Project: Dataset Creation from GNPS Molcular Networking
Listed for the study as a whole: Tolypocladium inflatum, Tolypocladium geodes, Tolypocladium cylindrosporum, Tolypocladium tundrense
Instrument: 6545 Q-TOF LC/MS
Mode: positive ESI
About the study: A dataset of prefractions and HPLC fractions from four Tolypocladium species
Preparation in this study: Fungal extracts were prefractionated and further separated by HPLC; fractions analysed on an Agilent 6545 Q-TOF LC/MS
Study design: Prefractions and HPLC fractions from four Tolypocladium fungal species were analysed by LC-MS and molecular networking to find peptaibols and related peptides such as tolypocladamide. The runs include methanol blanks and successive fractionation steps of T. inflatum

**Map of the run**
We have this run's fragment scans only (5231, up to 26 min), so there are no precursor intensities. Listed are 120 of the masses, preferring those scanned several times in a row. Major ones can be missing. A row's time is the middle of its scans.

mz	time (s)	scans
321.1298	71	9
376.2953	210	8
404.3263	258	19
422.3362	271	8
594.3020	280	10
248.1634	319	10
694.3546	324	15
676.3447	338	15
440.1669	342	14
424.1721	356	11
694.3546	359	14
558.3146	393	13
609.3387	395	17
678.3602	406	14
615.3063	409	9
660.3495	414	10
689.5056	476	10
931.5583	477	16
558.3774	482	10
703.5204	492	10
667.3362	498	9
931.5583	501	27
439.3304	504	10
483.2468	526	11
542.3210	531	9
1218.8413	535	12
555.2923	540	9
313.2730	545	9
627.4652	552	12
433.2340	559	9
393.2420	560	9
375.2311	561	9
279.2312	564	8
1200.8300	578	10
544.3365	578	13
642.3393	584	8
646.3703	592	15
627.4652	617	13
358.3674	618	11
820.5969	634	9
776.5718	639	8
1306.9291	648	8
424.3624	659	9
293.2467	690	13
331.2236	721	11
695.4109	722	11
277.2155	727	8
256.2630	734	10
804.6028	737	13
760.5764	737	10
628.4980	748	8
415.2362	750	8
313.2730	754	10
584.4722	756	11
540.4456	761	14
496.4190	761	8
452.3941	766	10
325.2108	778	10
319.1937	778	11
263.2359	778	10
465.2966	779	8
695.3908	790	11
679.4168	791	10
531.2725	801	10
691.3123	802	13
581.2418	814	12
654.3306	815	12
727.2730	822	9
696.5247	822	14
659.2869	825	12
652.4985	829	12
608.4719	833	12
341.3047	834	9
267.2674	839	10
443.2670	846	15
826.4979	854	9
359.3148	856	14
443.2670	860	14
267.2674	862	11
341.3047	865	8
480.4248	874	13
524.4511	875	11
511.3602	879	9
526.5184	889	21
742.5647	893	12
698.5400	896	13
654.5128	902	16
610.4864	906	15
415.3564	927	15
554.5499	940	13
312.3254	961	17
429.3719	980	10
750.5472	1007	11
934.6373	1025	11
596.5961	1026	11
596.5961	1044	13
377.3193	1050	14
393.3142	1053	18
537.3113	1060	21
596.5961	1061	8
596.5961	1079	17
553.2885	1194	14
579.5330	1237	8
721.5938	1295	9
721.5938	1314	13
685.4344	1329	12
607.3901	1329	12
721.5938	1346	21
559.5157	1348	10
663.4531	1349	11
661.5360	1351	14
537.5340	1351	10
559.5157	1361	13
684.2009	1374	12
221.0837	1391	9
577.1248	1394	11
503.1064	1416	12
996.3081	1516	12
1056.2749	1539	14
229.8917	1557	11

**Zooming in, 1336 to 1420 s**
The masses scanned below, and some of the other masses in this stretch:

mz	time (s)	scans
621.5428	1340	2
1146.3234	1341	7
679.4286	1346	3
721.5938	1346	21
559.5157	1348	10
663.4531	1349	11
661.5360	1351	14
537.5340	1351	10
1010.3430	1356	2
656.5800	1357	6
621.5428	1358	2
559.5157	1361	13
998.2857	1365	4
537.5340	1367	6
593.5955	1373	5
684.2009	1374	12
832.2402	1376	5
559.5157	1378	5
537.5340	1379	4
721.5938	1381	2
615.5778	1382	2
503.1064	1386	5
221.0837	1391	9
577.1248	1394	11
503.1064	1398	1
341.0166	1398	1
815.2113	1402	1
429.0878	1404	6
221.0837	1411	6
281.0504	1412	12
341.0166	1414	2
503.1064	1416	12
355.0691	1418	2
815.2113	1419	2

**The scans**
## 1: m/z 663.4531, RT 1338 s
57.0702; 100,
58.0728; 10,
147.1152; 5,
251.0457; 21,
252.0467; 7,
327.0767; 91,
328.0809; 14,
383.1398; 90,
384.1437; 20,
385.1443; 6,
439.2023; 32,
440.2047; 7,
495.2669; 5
C42H64O4P+; most likely C42H63O4P as [M+H]+. No structure assigned.
Chance of each structure for C42H63O4P [M+H]+: Tris(2,4-di-tert-butylphenyl)phosphate, CC(C)(C)c1ccc(OP(=O)(Oc2ccc(C(C)(C)C)cc2C(C)(C)C)Oc2ccc(C(C)(C)C)cc2C(C)(C)C)c(C(C)(C)C)c1 0.47 | tris[2-(2,4,4-trimethylpentan-2-yl)phenyl] phosphate, CC(C)(C)CC(C)(C)c1ccccc1OP(=O)(Oc1ccccc1C(C)(C)CC(C)(C)C)Oc1ccccc1C(C)(C)CC(C)(C)C 0.05 | other 0.48
Fragment ions: m/z 57.0702 C4H9+ | m/z 251.0457 C12H12O4P+ | m/z 327.0767 C18H16O4P+ | m/z 383.1398 C22H24O4P+ | m/z 439.2023 C26H32O4P+ | m/z 495.2669 C30H40O4P+ (C12H24 lost)

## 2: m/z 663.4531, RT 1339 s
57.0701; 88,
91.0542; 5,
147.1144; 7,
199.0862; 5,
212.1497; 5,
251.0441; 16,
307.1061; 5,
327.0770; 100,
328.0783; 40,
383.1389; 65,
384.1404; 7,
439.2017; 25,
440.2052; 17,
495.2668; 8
C42H64O4P+; most likely C42H63O4P as [M+H]+. No structure assigned. Class: Organic phosphoric acids and derivatives.
Chance of each structure for C42H63O4P [M+H]+: Tris(2,4-di-tert-butylphenyl)phosphate, CC(C)(C)c1ccc(OP(=O)(Oc2ccc(C(C)(C)C)cc2C(C)(C)C)Oc2ccc(C(C)(C)C)cc2C(C)(C)C)c(C(C)(C)C)c1 0.46 | tris[2-(2,4,4-trimethylpentan-2-yl)phenyl] phosphate, CC(C)(C)CC(C)(C)c1ccccc1OP(=O)(Oc1ccccc1C(C)(C)CC(C)(C)C)Oc1ccccc1C(C)(C)CC(C)(C)C 0.05 | other 0.49
Fragment ions: m/z 57.0701 C4H9+ | m/z 91.0542 C7H7+ | m/z 327.0770 C18H16O4P+ | m/z 383.1389 C22H24O4P+ | m/z 439.2017 C26H32O4P+ | m/z 495.2668 C30H40O4P+ (C12H24 lost)

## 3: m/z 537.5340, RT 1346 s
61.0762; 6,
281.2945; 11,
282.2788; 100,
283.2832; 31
The ion is C34H69N2O2+.
Fragment ions: m/z 61.0762 C2H9N2+ | m/z 281.2945 C18H37N2+ | m/z 282.2788 C18H36NO+

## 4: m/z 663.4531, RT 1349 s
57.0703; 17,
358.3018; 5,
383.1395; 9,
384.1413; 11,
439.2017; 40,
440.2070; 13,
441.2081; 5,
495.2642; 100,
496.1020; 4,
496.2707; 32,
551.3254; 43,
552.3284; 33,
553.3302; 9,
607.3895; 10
[M+H]+ of C42H63O4P. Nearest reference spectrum Tris(2,4-di-tert-butylphenyl)phosphate, CC(C)(C)c1cc(C(C)(C)C)ccc1OP(=O)(Oc1ccc(C(C)(C)C)cc1C(C)(C)C)Oc1ccc(C(C)(C)C)cc1C(C)(C)C; the fit is partial, so an isomer is as likely.
Fragment ions: m/z 383.1395 C22H24O4P+ | m/z 439.2017 C26H32O4P+ | m/z 495.2642 C30H40O4P+ (C12H24 lost) | m/z 496.2707 C30H41O4P+• | m/z 551.3254 C34H48O4P+ (C8H16 lost) | m/z 607.3895 C38H56O4P+ (C4H8 lost)

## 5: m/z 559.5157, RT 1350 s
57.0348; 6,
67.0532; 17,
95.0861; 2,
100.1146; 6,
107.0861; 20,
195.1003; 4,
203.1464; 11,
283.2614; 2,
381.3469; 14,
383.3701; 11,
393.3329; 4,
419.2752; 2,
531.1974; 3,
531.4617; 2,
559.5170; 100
C34H68N2NaO2+; most likely C34H68N2O2 as [M+Na]+. No structure assigned. Another ion of the same compound would help confirm this.
Fragment ions: m/z 67.0532 C5H7+ | m/z 95.0861 C7H11+ | m/z 107.0861 C8H11+ | m/z 283.2614 C18H35O2+ | m/z 559.5170 C34H68N2NaO2+ precursor

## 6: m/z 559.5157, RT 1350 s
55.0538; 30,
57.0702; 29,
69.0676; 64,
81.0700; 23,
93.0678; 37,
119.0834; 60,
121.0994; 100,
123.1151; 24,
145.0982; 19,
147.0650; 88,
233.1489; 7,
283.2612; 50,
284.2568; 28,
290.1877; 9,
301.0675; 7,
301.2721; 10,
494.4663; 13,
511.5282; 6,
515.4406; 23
C34H68N2NaO2+; most likely C34H68N2O2 as [M+Na]+. No structure assigned. Another ion of the same compound would help confirm this.
Fragment ions: m/z 55.0538 C4H7+ | m/z 57.0702 C4H9+ | m/z 81.0700 C6H9+ | m/z 283.2612 C18H35O2+ | m/z 284.2568 C17H34NO2+

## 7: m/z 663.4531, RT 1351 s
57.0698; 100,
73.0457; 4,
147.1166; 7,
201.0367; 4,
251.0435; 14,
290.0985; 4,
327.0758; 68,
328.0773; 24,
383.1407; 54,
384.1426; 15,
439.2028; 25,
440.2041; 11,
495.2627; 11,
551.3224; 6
C42H64O4P+; most likely C42H63O4P as [M+H]+. No structure assigned.
Chance of each structure for C42H63O4P [M+H]+: Tris(2,4-di-tert-butylphenyl)phosphate, CC(C)(C)c1ccc(OP(=O)(Oc2ccc(C(C)(C)C)cc2C(C)(C)C)Oc2ccc(C(C)(C)C)cc2C(C)(C)C)c(C(C)(C)C)c1 0.46 | tris[2-(2,4,4-trimethylpentan-2-yl)phenyl] phosphate, CC(C)(C)CC(C)(C)c1ccccc1OP(=O)(Oc1ccccc1C(C)(C)CC(C)(C)C)Oc1ccccc1C(C)(C)CC(C)(C)C 0.05 | other 0.49
Fragment ions: m/z 57.0698 C4H9+ | m/z 147.1166 C11H15+ | m/z 327.0758 C18H16O4P+ | m/z 383.1407 C22H24O4P+ | m/z 439.2028 C26H32O4P+ | m/z 495.2627 C30H40O4P+ (C12H24 lost)

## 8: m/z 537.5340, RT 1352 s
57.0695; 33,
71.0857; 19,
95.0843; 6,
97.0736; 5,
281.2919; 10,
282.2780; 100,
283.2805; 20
Elutes with scan 5, and the two masses fit one molecule, C34H68N2O2, as [M+Na]+ there and [M+H]+ here. The ion is then C34H69N2O2+.
Chance of each structure for C34H68N2O2 [M+H]+: N-[2-(hexadecanoylamino)ethyl]hexadecanamide, CCCCCCCCCCCCCCCC(=O)NCCNC(=O)CCCCCCCCCCCCCCC 0.50 | other 0.50
Fragment ions: m/z 57.0695 C4H9+ | m/z 71.0857 C5H11+ | m/z 282.2780 C18H36NO+

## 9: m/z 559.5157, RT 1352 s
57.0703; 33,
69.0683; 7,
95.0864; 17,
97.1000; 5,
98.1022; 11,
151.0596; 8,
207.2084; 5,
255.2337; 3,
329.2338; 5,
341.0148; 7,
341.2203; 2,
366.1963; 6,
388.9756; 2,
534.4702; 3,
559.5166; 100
C34H68N2NaO2+; most likely C34H68N2O2 as [M+Na]+. No structure assigned. Another ion of the same compound would help confirm this.
Fragment ions: m/z 57.0703 C4H9+ | m/z 95.0864 C7H11+ | m/z 559.5166 C34H68N2NaO2+ precursor

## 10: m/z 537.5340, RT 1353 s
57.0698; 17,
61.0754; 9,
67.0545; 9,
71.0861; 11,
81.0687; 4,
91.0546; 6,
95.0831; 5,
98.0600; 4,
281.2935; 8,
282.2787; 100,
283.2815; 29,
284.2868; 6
Elutes with scan 5, and together they fit one molecule, C34H68N2O2, as [M+Na]+ there and [M+H]+ here. That would make the ion C34H69N2O2+.
Chance of each structure for C34H68N2O2 [M+H]+: N-[2-(hexadecanoylamino)ethyl]hexadecanamide, CCCCCCCCCCCCCCCC(=O)NCCNC(=O)CCCCCCCCCCCCCCC 0.50 | other 0.50
Fragment ions: m/z 57.0698 C4H9+ | m/z 61.0754 C2H9N2+ | m/z 67.0545 C5H7+ | m/z 71.0861 C5H11+ | m/z 91.0546 C7H7+ | m/z 98.0600 C5H8NO+ | m/z 281.2935 C18H37N2+ | m/z 282.2787 C18H36NO+

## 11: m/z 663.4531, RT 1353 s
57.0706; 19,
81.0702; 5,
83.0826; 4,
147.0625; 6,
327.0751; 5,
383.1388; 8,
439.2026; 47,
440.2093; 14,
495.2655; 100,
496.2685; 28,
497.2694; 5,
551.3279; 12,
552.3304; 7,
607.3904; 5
C42H63O4P, [M+H]+: Tris(2,4-di-tert-butylphenyl)phosphate or an isomer (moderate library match). CC(C)(C)c1ccc(OP(=O)(Oc2ccc(C(C)(C)C)cc2C(C)(C)C)Oc2ccc(C(C)(C)C)cc2C(C)(C)C)c(C(C)(C)C)c1.
Fragment ions: m/z 383.1388 C22H24O4P+ | m/z 439.2026 C26H32O4P+ | m/z 440.2093 C26H33O4P+• | m/z 495.2655 C30H40O4P+ (C12H24 lost) | m/z 551.3279 C34H48O4P+ (C8H16 lost) | m/z 607.3904 C38H56O4P+ (C4H8 lost)

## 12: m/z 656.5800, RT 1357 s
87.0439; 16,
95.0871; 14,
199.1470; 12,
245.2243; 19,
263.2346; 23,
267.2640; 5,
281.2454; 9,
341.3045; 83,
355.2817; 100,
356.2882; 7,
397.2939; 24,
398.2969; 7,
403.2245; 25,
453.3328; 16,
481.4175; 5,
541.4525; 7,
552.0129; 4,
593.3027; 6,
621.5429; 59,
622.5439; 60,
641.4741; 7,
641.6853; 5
C39H78NO6+; most likely C39H74O6 as [M+NH4]+. No structure assigned. A better scan would help confirm this.
Fragment ions: m/z 87.0439 C4H7O2+ | m/z 199.1470 C15H19+ | m/z 281.2454 C18H33O2+ | m/z 341.3045 C21H41O3+ | m/z 355.2817 C21H39O4+ | m/z 621.5429 C39H73O5+ (H2O + NH3 lost)

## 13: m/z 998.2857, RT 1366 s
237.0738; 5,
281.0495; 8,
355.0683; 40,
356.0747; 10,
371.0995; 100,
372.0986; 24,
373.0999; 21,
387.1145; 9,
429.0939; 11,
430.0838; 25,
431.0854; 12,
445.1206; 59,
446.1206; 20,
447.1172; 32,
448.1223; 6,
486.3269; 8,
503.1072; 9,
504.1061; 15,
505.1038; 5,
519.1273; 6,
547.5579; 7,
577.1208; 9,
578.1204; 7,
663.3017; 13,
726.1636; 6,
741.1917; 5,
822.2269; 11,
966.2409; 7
Likely siloxane background ion. A better scan would help confirm this.

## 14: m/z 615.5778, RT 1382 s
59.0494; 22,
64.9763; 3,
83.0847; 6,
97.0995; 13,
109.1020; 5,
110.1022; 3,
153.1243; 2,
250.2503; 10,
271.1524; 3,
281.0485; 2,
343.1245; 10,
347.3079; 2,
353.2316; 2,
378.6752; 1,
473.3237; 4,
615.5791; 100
[M+Na]+ of C38H76N2O2; a weak lead is CCCCCCCCCCCCCCCCCC(=O)NCCNC(=O)CCCCCCCCCCCCCCCCC or something close to it. Another ion of the same compound would help confirm this.
Fragment ions: m/z 59.0494 C3H7O+ | m/z 83.0847 C6H11+ | m/z 109.1020 C8H13+ | m/z 153.1243 C8H18NaO+ | m/z 250.2503 C15H33NNa+ | m/z 615.5791 C38H76N2NaO2+ precursor

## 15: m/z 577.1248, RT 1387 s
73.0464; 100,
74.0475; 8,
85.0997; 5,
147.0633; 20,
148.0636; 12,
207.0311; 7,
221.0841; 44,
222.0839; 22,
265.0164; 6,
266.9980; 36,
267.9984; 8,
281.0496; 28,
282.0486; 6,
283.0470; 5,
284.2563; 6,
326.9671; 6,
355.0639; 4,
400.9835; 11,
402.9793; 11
Likely siloxane background ion.

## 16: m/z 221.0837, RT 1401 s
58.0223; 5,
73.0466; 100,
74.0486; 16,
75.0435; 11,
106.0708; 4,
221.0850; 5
Likely siloxane background ion.

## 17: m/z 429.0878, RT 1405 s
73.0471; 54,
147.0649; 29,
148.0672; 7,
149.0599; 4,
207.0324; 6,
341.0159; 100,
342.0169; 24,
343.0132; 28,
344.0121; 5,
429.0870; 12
Likely siloxane background ion.

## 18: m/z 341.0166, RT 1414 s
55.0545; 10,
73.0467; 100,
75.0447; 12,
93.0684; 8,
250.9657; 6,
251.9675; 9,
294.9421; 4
Likely siloxane background ion.

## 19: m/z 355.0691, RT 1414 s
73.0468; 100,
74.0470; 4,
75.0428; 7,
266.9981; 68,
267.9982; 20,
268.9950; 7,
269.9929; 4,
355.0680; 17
Likely siloxane background ion.

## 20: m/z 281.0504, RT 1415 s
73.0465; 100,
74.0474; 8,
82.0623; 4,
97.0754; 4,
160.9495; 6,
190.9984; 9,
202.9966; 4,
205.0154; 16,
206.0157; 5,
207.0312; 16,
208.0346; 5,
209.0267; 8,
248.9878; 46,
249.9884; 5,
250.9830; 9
Likely siloxane background ion.

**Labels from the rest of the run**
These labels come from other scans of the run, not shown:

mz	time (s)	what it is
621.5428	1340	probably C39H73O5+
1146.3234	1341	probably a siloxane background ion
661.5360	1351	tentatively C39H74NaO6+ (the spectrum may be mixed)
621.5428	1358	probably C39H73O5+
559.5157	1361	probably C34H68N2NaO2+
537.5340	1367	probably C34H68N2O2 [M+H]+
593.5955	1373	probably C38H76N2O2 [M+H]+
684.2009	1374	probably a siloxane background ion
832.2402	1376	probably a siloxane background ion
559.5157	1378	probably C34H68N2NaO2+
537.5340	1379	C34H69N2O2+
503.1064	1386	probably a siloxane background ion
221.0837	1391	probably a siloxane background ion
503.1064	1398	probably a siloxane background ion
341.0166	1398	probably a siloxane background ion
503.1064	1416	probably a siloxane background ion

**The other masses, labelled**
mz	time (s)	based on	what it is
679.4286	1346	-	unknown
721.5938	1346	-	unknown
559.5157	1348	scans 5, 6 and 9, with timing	probably [M+Na]+ of the molecule that gives 537.5340 (C34H68N2O2)
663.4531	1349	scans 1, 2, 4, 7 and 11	tentatively Tris(2,4-di-tert-butylphenyl)phosphate or an isomer, C42H63O4P [M+H]+, usually a lab contaminant
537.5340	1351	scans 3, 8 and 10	probably C34H68N2O2 [M+H]+
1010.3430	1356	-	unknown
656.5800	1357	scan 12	probably C39H74O6 [M+NH4]+
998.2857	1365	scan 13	probably a siloxane background ion
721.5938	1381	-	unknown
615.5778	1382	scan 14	tentatively CCCCCCCCCCCCCCCCCC(=O)NCCNC(=O)CCCCCCCCCCCCCCCCC or an isomer, C38H76N2O2 [M+Na]+, usually a lab contaminant
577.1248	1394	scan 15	probably a siloxane background ion
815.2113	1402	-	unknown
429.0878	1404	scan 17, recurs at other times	probably a siloxane background ion (perhaps background, or a peak's tail)
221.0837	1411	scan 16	probably a siloxane background ion
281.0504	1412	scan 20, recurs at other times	probably a siloxane background ion (perhaps background, or a peak's tail)
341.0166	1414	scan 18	probably a siloxane background ion
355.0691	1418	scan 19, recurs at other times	probably a siloxane background ion (perhaps background, or a peak's tail)
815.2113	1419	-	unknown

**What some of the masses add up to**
- At 1351 s, 2 masses probably come from one molecule, C34H68N2O2: 537.5340 [M+H]+ and 559.5157 [M+Na]+.